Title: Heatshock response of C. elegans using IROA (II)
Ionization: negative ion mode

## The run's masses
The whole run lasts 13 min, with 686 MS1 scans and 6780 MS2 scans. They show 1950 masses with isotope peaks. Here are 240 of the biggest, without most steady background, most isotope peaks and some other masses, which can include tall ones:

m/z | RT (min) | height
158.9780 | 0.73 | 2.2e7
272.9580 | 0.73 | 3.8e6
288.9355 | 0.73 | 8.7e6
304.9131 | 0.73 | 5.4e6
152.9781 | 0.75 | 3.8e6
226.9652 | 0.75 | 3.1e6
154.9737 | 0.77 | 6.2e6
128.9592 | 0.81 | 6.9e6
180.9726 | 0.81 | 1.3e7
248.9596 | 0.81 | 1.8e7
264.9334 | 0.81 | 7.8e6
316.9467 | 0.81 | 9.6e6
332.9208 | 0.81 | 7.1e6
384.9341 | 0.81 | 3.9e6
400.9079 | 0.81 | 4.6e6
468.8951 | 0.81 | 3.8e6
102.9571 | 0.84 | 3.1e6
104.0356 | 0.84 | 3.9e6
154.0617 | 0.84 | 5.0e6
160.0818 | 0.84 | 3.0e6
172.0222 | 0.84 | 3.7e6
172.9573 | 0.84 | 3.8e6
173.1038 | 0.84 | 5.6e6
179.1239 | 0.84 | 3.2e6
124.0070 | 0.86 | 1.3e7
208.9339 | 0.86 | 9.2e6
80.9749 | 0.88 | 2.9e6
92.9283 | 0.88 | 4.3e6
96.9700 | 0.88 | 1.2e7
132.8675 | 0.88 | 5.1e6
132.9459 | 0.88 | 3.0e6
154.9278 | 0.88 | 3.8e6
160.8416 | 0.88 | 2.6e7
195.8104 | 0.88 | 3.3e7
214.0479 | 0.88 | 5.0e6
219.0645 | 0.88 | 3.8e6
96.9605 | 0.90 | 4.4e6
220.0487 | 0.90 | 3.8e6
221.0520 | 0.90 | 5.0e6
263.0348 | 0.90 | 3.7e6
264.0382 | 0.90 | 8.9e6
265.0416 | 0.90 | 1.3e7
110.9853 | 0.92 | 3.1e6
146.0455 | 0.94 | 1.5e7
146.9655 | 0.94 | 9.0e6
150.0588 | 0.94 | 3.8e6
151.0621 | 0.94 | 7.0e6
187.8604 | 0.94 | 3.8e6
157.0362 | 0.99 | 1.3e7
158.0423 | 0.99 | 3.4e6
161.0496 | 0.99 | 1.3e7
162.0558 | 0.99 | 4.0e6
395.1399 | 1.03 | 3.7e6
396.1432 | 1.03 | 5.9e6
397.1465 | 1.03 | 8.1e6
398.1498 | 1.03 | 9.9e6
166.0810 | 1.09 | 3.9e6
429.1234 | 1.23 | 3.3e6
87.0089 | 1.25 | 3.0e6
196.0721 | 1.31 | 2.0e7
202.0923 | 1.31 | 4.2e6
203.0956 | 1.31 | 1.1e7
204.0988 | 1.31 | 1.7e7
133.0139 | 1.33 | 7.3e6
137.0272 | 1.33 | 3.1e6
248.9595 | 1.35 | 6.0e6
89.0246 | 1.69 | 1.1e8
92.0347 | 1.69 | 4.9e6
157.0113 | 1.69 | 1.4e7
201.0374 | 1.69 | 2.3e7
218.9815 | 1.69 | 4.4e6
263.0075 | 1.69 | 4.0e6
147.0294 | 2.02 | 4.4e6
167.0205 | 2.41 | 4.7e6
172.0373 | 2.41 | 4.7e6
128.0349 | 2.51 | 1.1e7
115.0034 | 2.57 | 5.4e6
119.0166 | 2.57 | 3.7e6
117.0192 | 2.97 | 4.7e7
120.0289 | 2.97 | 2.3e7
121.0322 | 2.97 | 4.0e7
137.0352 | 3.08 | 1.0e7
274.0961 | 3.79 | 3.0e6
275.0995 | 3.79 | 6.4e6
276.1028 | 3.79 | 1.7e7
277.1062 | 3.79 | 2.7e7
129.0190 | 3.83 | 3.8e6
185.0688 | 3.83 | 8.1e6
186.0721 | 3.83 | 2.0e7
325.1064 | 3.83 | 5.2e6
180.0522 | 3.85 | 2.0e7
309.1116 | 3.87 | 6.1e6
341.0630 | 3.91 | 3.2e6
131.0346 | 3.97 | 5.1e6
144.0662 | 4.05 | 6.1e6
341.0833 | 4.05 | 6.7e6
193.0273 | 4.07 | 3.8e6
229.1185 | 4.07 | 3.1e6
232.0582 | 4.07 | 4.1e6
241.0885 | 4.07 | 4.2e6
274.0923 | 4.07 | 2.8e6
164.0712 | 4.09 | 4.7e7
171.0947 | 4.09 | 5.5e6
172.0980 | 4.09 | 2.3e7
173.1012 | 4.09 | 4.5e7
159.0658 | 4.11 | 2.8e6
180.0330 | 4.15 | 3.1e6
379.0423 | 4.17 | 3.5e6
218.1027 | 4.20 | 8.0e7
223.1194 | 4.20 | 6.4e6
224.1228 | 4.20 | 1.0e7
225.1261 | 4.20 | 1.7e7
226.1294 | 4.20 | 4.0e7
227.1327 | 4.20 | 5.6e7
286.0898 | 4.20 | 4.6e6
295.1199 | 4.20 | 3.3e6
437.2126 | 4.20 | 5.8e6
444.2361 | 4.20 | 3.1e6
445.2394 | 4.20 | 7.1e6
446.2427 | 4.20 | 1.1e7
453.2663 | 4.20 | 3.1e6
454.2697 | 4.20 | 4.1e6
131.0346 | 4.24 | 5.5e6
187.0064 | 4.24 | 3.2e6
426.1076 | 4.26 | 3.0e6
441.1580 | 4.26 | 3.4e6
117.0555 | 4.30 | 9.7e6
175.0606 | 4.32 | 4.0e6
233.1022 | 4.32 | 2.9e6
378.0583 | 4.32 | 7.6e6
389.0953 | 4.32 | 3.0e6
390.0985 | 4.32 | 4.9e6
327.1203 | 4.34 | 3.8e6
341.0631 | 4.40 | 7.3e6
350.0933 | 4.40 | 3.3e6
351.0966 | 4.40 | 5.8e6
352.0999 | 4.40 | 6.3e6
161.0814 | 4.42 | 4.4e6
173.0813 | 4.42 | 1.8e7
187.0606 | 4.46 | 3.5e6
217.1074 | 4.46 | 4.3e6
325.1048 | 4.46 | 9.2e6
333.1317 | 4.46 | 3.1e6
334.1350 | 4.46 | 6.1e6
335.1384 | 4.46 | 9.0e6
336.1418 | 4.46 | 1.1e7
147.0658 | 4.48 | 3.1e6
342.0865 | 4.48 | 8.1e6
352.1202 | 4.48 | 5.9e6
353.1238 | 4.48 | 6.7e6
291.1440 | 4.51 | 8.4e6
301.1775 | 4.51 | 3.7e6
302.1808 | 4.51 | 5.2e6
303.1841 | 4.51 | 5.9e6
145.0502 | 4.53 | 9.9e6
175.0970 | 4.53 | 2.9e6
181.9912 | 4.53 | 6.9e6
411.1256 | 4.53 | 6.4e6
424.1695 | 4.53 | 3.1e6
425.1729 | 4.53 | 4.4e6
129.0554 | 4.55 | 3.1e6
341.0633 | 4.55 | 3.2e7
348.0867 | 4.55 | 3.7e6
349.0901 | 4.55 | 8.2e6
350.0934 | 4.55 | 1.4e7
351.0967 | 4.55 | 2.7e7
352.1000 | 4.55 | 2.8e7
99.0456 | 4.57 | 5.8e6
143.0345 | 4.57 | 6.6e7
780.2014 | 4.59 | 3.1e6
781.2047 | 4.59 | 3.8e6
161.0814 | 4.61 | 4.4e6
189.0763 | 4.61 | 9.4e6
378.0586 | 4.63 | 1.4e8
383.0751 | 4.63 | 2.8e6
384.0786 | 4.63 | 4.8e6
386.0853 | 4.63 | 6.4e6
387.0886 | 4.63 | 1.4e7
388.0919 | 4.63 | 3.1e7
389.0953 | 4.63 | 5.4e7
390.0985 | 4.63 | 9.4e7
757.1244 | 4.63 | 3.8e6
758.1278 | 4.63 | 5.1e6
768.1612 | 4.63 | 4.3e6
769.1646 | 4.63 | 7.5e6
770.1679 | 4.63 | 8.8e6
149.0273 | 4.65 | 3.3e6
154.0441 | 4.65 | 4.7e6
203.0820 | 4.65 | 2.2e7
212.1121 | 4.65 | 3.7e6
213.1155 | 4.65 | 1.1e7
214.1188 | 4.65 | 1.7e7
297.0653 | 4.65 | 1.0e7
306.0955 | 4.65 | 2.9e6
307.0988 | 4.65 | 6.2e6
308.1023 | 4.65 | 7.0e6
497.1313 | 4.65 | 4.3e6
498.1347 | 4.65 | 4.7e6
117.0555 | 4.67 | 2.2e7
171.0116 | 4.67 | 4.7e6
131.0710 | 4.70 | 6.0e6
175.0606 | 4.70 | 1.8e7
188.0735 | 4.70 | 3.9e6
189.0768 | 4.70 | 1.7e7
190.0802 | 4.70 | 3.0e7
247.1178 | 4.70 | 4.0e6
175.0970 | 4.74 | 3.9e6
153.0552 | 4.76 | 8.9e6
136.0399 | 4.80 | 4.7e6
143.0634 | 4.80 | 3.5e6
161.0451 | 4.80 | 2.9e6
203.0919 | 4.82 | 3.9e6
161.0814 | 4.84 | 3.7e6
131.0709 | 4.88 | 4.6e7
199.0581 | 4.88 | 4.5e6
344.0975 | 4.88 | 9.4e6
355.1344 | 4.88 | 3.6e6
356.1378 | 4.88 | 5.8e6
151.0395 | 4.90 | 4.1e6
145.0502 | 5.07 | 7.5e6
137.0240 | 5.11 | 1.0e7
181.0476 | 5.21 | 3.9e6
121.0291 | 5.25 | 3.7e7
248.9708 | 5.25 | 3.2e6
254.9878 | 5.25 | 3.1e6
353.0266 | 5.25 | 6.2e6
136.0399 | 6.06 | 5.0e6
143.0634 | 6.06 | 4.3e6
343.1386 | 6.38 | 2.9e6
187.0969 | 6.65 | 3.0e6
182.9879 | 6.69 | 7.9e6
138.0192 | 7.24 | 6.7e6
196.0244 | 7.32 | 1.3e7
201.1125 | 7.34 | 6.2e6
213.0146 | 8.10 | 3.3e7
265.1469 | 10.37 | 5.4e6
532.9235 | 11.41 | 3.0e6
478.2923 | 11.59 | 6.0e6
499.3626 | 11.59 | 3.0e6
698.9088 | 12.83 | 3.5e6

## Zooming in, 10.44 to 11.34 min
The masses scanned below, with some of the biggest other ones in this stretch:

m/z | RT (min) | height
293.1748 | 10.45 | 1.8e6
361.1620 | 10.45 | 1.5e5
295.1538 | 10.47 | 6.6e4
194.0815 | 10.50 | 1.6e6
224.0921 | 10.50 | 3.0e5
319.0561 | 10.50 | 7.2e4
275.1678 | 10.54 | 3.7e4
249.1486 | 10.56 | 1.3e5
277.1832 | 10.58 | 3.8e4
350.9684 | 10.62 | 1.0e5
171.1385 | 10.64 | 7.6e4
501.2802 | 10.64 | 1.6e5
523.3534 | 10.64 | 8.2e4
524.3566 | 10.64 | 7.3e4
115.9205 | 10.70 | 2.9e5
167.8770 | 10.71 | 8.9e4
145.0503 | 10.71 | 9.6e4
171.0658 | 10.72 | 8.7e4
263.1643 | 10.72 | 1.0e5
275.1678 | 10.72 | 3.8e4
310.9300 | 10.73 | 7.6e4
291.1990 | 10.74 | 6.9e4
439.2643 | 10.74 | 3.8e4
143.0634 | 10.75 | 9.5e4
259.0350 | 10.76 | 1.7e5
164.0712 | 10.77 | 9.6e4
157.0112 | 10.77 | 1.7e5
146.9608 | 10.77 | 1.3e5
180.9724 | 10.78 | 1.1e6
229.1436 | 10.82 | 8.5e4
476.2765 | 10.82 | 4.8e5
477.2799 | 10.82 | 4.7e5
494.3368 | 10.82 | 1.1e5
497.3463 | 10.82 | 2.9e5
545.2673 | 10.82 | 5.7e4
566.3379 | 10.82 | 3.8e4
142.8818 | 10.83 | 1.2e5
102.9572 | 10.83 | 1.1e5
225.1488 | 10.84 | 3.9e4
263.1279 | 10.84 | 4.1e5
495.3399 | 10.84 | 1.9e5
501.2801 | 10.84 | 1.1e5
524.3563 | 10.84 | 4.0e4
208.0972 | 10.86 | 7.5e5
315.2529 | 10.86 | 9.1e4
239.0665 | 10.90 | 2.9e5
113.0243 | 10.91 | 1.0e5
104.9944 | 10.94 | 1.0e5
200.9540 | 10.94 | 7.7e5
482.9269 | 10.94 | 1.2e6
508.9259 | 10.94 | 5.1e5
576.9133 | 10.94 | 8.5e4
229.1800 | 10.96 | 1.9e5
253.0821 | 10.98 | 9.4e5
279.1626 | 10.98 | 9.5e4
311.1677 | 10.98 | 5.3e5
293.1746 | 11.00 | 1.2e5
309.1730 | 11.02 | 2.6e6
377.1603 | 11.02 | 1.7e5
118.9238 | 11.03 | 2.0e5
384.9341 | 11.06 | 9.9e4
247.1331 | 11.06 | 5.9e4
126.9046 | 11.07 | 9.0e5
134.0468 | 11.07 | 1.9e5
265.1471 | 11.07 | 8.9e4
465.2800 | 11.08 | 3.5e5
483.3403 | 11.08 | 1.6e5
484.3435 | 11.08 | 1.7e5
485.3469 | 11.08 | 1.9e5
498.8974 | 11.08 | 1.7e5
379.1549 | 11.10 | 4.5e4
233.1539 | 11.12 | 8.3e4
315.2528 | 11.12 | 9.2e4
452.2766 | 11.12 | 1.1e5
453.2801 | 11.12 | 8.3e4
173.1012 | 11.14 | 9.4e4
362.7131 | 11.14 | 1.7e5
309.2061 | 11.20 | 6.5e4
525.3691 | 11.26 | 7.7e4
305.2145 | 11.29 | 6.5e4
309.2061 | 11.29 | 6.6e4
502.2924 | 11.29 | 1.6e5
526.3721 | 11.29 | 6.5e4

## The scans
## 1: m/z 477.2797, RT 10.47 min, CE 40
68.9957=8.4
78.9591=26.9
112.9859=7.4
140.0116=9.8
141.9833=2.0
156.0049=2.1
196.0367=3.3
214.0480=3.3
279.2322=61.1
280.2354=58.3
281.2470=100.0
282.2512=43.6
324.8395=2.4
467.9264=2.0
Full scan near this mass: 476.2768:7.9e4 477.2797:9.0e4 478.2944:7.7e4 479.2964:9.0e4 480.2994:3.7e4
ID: The ion is C23H43NO7P-. What was isolated is the M+1 isotope of that ion.

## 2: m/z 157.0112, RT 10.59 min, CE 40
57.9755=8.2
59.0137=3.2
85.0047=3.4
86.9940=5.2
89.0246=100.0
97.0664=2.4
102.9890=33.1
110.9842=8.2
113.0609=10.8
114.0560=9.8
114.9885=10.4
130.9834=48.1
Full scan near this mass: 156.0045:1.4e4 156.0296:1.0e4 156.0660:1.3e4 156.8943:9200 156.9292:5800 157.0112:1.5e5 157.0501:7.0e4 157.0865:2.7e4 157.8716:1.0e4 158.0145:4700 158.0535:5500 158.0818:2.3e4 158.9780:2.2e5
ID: Unassigned.

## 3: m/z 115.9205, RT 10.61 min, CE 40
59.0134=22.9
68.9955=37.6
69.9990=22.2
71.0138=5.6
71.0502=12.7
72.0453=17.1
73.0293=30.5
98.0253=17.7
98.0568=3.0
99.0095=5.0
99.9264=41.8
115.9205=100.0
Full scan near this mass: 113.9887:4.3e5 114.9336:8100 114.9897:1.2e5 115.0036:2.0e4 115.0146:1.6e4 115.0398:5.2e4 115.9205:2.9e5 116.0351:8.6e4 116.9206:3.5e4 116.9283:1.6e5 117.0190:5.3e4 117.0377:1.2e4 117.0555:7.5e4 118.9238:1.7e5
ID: Not annotated.

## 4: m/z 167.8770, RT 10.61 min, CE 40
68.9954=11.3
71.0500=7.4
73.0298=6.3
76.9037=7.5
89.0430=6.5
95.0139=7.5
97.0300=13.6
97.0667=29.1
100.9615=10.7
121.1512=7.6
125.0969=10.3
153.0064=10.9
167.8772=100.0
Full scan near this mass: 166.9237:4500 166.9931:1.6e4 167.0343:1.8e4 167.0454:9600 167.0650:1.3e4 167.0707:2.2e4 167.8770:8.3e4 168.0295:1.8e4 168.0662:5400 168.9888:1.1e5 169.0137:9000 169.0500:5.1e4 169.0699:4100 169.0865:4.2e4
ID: Unknown.

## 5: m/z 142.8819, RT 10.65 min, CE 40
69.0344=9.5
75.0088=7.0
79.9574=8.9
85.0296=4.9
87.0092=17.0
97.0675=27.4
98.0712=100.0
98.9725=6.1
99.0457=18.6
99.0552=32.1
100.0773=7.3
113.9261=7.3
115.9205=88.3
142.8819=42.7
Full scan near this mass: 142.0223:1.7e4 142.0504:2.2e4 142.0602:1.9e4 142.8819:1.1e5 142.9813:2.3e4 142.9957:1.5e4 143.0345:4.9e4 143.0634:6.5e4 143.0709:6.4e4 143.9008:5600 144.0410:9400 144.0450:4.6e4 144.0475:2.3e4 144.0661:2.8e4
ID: No annotation. The spectrum may be mixed.

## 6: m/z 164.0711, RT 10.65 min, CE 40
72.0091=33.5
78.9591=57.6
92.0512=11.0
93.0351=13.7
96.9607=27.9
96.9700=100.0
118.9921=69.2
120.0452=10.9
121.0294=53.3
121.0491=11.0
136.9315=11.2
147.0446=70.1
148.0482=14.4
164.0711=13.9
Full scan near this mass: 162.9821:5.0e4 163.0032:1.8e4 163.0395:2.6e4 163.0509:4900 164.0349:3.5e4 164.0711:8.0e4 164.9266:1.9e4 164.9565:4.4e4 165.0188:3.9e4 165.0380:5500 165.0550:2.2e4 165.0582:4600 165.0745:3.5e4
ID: Losses from the precursor: NH3 to 147.0446.

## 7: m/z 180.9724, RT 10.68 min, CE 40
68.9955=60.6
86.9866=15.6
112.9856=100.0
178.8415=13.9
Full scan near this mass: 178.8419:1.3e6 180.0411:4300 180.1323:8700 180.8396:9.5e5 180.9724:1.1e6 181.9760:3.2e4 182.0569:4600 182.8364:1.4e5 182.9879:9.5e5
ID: [M-H+HCOONa]- of C2HF3O2, probably Trifluoroacetic acid, O=C(O)C(F)(F)F. This ion alone may not settle the call.
Peak assignments: m/z 112.9856 C2F3O2-; m/z 86.9866 CHFNaO2-; m/z 68.9955 CF3-

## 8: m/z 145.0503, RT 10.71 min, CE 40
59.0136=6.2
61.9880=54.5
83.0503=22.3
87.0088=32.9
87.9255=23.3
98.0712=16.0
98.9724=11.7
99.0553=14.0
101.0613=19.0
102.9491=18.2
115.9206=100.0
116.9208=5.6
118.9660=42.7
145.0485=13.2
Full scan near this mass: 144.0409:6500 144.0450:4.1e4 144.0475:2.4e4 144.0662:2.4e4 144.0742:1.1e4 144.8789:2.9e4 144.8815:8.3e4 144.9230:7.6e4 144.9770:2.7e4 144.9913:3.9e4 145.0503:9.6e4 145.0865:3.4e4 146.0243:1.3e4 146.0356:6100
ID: Best ion formula, uncertain: C6H9O4-. Much of the strong signal is not assigned to this ion. The spectrum may be mixed.

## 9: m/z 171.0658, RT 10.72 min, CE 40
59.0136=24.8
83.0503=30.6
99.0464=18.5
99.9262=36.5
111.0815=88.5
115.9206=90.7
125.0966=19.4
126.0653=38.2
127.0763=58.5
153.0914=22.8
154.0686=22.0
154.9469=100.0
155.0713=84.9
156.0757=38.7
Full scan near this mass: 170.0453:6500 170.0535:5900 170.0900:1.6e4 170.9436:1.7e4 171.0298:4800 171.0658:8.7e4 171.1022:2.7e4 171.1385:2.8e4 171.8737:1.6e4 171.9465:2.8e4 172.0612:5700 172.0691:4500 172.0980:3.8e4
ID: Losses from the precursor: CO2 to 127.0763.

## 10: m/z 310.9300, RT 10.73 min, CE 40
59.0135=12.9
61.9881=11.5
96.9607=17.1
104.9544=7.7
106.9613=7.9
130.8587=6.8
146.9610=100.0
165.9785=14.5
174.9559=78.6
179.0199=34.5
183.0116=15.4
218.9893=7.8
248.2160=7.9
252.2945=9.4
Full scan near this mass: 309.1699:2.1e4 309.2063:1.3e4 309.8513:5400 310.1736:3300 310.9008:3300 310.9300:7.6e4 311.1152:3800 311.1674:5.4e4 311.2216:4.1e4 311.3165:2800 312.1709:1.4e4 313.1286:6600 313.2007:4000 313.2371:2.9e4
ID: Reads as inorganic or metal-containing ion. The spectrum may be mixed.

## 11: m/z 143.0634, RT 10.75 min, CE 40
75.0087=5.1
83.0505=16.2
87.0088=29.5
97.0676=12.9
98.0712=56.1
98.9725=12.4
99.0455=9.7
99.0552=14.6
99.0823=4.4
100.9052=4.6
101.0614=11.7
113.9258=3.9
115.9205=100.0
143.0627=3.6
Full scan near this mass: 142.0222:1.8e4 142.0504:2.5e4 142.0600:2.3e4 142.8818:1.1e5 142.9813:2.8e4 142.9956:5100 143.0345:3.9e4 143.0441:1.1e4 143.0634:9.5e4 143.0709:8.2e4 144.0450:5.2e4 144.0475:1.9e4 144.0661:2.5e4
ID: Unknown. The spectrum may be mixed.

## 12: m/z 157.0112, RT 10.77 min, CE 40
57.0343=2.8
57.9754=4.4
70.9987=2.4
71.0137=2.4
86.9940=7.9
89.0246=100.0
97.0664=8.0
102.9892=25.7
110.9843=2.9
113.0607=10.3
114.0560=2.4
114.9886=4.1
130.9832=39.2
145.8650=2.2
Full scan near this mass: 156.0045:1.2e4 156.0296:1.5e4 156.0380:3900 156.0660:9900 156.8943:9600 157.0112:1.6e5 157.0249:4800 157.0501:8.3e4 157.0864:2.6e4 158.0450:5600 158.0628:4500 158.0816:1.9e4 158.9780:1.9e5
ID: Not annotated.

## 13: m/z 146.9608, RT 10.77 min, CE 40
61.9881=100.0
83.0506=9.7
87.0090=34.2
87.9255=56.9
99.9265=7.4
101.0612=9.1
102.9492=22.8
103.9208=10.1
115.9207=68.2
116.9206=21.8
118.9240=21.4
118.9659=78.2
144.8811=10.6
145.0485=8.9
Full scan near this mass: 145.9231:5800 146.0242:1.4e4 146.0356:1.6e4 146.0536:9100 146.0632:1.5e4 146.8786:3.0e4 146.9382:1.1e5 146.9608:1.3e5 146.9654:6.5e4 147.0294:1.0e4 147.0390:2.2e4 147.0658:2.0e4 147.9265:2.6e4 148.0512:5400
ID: Reads as inorganic or metal-containing ion. The spectrum may be mixed.

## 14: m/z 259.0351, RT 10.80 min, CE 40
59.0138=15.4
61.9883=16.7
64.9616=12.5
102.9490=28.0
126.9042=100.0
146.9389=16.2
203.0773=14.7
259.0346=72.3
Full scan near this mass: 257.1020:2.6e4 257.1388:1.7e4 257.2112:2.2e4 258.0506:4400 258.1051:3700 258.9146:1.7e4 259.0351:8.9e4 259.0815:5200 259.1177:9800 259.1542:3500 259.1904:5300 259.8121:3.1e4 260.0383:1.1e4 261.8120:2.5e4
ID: Reads as inorganic or metal-containing ion.

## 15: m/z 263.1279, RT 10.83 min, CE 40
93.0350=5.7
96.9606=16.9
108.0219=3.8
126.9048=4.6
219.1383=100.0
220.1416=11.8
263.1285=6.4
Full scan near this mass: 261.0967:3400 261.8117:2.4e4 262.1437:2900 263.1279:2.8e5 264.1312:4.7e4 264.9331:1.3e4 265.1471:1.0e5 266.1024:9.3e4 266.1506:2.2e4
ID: Ion C15H19O4-, likely [M-H]- of C15H20O4; structure open.
Peak assignments: m/z 263.1285 C15H19O4- (precursor); m/z 219.1383 C14H19O2-; m/z 93.0350 C6H5O-

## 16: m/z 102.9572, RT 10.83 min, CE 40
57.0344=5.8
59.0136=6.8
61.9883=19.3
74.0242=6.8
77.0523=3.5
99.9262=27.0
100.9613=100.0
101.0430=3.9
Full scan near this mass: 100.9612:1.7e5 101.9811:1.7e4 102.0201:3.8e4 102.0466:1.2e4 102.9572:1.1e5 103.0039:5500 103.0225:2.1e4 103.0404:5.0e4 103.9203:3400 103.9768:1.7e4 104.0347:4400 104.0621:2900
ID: No confident match or formula.

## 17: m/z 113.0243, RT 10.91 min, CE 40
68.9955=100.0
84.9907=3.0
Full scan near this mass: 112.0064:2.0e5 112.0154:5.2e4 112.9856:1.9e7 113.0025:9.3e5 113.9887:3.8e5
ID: Ion C5H5O3-, likely [M-H]- of C5H6O3; structure open. Much of the strong signal is not assigned to this ion. The spectrum may be mixed.

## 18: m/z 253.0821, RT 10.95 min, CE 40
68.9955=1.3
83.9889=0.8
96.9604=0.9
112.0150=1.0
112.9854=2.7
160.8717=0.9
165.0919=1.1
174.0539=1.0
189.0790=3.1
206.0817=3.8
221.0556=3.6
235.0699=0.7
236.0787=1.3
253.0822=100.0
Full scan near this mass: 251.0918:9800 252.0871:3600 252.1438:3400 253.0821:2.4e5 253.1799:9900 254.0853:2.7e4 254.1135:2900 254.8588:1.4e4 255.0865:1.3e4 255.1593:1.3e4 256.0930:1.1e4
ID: Best ion formula, uncertain: C11H13N2O5-.

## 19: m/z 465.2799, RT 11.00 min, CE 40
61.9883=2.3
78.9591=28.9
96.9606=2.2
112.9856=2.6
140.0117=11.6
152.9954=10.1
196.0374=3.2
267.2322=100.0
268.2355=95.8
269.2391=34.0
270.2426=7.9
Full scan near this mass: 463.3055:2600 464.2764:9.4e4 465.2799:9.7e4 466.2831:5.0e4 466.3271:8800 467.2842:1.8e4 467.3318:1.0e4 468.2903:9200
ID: Tentatively the lipid LPE 17:1 (C22H44NO7P, [M-H]-). What was isolated is the M+1 isotope of that ion.

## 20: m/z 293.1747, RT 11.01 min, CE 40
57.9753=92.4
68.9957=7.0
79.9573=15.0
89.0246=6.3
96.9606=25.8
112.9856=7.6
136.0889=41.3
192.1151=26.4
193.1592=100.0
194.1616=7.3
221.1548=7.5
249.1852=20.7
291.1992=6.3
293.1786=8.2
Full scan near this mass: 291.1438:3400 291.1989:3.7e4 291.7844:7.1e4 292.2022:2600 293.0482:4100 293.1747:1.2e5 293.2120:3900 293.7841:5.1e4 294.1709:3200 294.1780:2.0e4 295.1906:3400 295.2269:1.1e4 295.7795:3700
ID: Losses from the precursor: CO2 to 249.1852.

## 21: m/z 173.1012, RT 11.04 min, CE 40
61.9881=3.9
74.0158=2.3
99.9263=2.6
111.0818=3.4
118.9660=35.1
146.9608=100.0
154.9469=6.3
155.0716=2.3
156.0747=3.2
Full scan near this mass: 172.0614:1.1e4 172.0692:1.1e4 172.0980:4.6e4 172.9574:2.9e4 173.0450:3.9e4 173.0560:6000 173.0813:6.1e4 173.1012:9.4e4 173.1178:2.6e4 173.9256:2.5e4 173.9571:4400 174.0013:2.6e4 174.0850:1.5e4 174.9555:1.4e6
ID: Reads as inorganic or metal-containing ion. The spectrum may be mixed.

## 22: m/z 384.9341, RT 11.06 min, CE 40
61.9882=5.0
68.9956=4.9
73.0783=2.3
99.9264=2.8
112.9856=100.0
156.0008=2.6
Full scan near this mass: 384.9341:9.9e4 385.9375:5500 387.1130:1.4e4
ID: Reads as inorganic or metal-containing ion. A better scan would help confirm this.

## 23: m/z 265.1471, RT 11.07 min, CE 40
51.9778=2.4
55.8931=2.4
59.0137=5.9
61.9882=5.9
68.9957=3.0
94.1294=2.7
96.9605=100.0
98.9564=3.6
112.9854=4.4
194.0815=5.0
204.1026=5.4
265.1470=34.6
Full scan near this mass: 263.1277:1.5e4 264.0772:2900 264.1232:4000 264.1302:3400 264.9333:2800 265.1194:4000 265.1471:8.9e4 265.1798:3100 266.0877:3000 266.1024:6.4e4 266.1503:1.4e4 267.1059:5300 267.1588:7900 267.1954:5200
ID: [M-H]- of C12H26O4S; a weak lead is Dodecyl sulfate, CCCCCCCCCCCCOS(=O)(=O)O or something close to it. Class: Organic sulfuric acids and derivatives.
Possible structures for C12H26O4S [M-H]- (probability): Dodecyl sulfate, CCCCCCCCCCCCOS(=O)(=O)O (47%); not listed (53%)
Peak assignments: m/z 265.1470 C12H25O4S- (precursor); m/z 96.9605 HO4S-; m/z 59.0137 C2H3O2-

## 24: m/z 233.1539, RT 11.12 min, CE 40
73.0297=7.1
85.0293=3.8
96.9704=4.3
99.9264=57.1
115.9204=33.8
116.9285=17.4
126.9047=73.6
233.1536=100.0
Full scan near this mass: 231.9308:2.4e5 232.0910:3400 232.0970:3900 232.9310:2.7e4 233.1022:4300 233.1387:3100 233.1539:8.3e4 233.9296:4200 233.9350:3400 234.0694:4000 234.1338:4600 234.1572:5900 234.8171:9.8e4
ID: Best ion formula, uncertain: C15H21O2-. Much of the strong signal is not assigned to this ion.

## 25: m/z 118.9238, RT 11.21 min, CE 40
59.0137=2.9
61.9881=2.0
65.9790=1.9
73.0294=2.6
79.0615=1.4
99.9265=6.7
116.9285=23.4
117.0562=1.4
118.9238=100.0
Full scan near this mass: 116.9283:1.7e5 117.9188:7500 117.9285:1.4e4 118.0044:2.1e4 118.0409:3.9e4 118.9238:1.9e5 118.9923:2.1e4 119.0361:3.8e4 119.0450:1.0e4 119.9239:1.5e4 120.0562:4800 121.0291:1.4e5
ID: Reads as inorganic or metal-containing ion.

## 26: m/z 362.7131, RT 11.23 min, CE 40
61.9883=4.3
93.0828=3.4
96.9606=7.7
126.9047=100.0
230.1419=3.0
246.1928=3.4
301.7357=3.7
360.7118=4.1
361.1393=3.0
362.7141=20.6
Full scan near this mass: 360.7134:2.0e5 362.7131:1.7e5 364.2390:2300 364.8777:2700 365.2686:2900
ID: Reads as inorganic or metal-containing ion.

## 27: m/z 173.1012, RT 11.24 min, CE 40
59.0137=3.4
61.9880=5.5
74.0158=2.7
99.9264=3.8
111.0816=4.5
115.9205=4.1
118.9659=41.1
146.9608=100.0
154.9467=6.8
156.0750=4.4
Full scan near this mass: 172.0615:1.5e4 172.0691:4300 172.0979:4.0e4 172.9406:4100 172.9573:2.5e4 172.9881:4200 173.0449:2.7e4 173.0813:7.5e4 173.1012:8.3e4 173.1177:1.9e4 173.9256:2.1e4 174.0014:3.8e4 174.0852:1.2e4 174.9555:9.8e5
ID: Reads as inorganic or metal-containing ion. The spectrum may be mixed.

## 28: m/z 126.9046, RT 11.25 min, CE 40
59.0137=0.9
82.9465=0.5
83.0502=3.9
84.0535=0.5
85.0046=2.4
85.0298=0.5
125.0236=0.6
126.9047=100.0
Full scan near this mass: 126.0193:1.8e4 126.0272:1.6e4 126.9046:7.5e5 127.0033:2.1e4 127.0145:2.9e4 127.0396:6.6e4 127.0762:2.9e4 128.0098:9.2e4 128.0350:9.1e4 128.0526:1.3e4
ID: Not annotated.

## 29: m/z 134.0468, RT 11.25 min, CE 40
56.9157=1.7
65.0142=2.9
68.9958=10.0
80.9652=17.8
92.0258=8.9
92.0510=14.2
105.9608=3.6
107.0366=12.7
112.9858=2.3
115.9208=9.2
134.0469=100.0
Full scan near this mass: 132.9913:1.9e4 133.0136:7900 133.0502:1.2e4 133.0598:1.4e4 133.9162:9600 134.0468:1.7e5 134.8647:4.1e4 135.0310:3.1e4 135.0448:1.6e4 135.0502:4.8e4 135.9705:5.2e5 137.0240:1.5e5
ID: Losses from the precursor: HCN to 107.0366.

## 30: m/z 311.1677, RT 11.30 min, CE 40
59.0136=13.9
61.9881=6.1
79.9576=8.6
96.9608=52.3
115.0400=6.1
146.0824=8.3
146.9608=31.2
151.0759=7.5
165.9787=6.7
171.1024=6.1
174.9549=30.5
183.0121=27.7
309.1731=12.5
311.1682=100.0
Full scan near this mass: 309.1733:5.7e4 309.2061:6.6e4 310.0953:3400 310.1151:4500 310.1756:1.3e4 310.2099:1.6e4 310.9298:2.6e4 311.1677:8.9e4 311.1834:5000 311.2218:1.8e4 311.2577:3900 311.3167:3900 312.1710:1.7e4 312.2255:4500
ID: Best ion formula, uncertain: C17H27O3S-. The call may need more than this one scan.

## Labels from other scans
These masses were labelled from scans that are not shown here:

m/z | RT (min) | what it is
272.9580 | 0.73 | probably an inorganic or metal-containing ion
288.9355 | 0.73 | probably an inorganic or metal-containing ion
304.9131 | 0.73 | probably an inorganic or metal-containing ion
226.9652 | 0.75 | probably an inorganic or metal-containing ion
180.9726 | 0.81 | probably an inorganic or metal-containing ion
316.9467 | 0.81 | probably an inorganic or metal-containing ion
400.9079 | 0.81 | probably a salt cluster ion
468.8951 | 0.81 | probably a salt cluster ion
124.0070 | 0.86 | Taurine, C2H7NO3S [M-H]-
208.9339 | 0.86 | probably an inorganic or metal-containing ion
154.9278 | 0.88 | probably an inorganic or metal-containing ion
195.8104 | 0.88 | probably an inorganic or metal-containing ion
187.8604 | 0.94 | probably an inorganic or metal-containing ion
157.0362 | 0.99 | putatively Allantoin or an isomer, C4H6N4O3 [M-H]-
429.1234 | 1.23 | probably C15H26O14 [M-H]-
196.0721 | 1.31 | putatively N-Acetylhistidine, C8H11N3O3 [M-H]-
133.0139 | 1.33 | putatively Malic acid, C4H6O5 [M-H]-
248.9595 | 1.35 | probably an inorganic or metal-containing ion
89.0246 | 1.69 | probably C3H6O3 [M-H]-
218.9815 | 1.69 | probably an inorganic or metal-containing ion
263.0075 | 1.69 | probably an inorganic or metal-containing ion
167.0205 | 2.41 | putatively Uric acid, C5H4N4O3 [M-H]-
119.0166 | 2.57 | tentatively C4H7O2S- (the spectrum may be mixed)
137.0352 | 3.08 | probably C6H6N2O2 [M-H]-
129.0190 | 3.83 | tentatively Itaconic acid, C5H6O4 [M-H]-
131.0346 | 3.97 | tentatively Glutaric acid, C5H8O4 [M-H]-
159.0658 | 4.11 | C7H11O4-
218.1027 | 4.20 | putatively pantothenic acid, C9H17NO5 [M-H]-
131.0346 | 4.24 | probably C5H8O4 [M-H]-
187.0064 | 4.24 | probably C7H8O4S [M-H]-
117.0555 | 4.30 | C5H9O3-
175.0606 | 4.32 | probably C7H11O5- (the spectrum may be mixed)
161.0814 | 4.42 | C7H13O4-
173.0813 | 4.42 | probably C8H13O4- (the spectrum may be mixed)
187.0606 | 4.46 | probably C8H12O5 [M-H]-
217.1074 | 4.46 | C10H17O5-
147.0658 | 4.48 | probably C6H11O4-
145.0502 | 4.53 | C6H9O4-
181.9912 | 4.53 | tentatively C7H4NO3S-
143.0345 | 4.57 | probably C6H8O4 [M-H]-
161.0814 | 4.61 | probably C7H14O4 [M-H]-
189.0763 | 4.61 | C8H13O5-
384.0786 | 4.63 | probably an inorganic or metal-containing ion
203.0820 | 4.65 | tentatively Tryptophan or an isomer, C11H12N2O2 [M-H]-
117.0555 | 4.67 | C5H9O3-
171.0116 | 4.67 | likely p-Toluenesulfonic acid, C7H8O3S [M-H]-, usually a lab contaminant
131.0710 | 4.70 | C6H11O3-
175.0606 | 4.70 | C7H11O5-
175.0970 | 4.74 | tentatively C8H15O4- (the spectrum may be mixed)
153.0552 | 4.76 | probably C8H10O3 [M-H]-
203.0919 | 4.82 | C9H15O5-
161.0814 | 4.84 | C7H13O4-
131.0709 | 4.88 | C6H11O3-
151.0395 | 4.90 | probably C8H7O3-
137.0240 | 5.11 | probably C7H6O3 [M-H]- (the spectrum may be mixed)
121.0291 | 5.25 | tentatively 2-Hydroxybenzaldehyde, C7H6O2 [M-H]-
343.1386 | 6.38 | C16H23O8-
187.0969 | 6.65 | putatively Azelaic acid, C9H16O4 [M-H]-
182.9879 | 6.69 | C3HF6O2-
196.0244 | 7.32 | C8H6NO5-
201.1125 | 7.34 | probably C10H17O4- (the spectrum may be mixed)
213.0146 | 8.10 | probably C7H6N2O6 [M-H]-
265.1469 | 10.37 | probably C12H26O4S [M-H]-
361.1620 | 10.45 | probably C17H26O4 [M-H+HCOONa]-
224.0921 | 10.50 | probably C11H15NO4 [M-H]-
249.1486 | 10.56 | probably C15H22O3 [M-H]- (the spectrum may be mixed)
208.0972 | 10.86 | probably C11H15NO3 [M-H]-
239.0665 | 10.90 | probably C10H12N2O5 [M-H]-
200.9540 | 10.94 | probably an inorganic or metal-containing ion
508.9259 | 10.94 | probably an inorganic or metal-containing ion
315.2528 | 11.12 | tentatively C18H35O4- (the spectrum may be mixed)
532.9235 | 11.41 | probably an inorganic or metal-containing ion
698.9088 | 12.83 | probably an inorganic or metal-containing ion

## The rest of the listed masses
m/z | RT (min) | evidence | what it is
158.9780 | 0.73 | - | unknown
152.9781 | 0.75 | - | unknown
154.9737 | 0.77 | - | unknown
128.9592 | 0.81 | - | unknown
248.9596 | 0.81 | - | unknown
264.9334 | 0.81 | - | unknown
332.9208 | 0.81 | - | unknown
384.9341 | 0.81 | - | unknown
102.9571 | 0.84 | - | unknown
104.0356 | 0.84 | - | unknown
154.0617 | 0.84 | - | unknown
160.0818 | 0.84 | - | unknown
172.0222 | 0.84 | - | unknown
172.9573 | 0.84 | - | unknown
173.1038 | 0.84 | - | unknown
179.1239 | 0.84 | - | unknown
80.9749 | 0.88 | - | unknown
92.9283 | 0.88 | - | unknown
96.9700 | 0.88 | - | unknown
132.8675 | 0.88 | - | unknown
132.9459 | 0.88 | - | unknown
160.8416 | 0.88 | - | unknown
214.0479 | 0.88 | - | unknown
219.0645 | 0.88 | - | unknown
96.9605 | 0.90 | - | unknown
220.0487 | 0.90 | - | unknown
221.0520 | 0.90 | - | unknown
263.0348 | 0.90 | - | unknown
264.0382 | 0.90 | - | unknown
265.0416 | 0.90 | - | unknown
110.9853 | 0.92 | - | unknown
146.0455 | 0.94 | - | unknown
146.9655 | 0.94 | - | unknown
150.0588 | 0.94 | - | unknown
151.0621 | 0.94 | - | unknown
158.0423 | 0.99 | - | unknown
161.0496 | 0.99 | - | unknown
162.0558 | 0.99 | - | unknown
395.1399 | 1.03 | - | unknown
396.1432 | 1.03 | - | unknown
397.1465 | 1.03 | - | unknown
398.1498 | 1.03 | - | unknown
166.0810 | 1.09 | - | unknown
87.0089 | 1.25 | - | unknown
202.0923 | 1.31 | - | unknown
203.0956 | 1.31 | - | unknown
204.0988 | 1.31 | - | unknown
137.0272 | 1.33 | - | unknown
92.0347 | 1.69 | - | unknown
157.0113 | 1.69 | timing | probably [M-H+HCOONa]- of the molecule that gives 89.0246 (C3H6O3)
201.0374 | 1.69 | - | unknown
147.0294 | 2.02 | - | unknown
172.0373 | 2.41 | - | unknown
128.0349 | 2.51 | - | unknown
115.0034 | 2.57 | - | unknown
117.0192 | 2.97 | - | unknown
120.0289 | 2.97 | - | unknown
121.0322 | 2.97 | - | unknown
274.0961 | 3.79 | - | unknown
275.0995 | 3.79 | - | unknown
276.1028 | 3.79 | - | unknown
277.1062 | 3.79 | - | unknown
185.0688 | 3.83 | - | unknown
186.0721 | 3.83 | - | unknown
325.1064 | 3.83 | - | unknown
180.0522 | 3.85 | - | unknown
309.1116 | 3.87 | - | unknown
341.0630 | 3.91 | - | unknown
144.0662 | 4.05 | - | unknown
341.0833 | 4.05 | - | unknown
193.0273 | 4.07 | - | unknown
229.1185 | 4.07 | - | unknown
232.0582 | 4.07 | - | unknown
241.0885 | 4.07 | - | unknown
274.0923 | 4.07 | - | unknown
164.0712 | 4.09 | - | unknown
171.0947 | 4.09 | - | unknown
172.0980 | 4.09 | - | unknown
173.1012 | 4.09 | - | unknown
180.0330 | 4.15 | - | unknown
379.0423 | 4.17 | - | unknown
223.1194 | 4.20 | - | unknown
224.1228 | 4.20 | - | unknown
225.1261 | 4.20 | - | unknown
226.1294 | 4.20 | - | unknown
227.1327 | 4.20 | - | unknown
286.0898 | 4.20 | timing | probably [M-H+HCOONa]- of the molecule that gives 218.1027 (putatively pantothenic acid)
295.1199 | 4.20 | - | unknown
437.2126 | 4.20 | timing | probably [2M-H]- of the molecule that gives 218.1027 (putatively pantothenic acid)
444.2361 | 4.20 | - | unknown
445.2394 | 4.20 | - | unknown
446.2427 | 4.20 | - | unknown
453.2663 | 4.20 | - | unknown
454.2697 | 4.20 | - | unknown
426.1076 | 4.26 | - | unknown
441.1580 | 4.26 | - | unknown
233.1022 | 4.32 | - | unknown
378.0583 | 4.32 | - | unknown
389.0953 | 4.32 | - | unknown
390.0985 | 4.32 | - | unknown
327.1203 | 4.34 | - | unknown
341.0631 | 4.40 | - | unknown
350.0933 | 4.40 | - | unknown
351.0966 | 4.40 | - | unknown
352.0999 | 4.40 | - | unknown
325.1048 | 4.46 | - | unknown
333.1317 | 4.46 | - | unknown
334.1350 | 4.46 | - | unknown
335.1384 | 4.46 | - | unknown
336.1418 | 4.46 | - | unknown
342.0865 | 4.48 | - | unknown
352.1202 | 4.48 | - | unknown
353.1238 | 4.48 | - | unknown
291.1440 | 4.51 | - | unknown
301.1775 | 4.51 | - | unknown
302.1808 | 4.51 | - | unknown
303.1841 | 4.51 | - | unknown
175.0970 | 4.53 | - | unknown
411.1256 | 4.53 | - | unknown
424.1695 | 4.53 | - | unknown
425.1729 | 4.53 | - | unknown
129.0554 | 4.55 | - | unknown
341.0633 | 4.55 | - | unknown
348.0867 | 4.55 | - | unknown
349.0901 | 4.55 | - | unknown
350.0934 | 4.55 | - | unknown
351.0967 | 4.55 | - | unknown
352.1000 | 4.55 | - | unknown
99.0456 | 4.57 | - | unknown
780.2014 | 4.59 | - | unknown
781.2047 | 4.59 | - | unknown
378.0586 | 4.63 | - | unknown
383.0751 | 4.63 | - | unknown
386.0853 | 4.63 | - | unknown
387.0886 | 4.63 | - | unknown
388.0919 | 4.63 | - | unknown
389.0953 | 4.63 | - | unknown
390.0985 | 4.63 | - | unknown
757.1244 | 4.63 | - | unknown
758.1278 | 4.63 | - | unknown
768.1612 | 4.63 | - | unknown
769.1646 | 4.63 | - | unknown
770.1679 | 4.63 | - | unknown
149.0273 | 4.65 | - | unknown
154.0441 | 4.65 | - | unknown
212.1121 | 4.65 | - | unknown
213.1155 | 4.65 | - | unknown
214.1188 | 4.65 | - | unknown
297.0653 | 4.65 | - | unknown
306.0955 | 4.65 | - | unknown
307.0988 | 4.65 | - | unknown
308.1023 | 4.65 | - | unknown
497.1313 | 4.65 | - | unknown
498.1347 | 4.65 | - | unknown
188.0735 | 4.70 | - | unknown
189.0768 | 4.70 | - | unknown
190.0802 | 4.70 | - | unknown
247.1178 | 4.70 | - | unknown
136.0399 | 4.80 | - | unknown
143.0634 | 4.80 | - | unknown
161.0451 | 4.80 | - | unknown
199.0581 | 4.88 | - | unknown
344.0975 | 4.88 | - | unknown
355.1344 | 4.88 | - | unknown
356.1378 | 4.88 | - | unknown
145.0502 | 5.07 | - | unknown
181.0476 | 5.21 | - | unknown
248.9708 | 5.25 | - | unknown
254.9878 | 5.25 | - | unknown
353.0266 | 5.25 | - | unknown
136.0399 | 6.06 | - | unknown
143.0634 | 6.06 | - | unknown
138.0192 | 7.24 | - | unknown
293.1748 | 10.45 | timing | probably [M-H]- of the molecule that gives 361.1620 (C17H26O4)
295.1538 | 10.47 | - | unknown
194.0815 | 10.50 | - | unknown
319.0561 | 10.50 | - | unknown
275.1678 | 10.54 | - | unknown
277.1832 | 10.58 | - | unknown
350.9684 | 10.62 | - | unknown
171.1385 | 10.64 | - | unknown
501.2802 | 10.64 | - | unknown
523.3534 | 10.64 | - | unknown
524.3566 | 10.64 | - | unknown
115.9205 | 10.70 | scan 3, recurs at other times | unknown (perhaps background, or a peak's tail)
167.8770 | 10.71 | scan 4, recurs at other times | unknown (perhaps background, or a peak's tail)
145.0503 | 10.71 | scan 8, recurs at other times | tentatively C6H9O4- (the spectrum may be mixed) (perhaps background, or a peak's tail)
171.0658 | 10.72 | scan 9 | unknown
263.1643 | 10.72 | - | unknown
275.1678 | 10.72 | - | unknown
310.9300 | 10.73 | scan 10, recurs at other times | probably an inorganic or metal-containing ion (perhaps background, or a peak's tail)
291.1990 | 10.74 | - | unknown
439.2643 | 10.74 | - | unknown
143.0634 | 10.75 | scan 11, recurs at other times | unknown (perhaps background, or a peak's tail)
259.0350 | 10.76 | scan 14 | probably an inorganic or metal-containing ion
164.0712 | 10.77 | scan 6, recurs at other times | unknown (perhaps background, or a peak's tail)
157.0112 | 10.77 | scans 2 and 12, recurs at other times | unknown (perhaps background, or a peak's tail)
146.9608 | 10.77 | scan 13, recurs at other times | probably an inorganic or metal-containing ion (perhaps background, or a peak's tail)
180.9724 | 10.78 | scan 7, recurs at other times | likely Trifluoroacetic acid, C2HF3O2 [M-H+HCOONa]-, usually a lab contaminant (perhaps background, or a peak's tail)
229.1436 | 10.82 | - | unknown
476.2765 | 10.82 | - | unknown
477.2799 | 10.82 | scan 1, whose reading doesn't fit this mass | unknown
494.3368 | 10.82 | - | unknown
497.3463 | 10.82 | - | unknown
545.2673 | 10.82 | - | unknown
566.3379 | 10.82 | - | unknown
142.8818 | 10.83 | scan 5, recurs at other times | unknown (perhaps background, or a peak's tail)
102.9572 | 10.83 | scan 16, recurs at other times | unknown (perhaps background, or a peak's tail)
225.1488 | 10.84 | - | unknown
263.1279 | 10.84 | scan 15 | probably C15H20O4 [M-H]-
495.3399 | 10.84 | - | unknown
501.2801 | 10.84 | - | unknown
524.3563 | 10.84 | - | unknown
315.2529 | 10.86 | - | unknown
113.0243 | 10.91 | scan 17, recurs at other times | probably C5H6O3 [M-H]- (the spectrum may be mixed) (perhaps background, or a peak's tail)
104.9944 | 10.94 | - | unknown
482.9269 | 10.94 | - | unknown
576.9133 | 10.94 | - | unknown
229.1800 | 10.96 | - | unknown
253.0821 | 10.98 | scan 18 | tentatively C11H13N2O5-
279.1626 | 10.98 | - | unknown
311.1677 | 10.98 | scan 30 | tentatively C17H27O3S-
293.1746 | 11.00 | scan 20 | unknown
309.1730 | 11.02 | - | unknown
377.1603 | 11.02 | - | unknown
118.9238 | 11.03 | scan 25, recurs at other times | probably an inorganic or metal-containing ion (perhaps background, or a peak's tail)
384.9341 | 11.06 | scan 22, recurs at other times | probably an inorganic or metal-containing ion (perhaps background, or a peak's tail)
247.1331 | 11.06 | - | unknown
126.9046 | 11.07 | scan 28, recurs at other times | unknown (perhaps background, or a peak's tail)
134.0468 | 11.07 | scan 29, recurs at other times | unknown (perhaps background, or a peak's tail)
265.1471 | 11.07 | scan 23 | tentatively Dodecyl sulfate or an isomer, C12H26O4S [M-H]-, usually a lab contaminant
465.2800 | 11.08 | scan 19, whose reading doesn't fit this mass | unknown
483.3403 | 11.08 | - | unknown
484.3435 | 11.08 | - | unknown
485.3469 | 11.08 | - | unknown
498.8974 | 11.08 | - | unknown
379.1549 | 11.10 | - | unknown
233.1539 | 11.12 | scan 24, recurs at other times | tentatively C15H21O2- (the spectrum may be mixed) (perhaps background, or a peak's tail)
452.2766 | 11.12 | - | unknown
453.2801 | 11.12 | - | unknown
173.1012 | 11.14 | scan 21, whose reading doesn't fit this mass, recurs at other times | unknown (perhaps background, or a peak's tail)
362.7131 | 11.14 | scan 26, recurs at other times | probably an inorganic or metal-containing ion (perhaps background, or a peak's tail)
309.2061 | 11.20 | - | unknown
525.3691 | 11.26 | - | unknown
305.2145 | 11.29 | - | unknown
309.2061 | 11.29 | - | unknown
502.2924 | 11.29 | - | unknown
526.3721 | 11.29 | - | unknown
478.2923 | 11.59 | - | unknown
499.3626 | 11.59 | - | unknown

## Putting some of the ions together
- At 1.69 min, 2 masses probably come from one molecule, C3H6O3: 89.0246 [M-H]- and 157.0113 [M-H+HCOONa]-.
- At 4.20 min, 3 masses probably come from one molecule, putatively pantothenic acid (C9H17NO5): 218.1027 [M-H]-, 286.0898 [M-H+HCOONa]- and 437.2126 [2M-H]-.
- At 10.45 min, 2 masses probably come from one molecule, C17H26O4: 361.1620 [M-H+HCOONa]- and 293.1748 [M-H]-.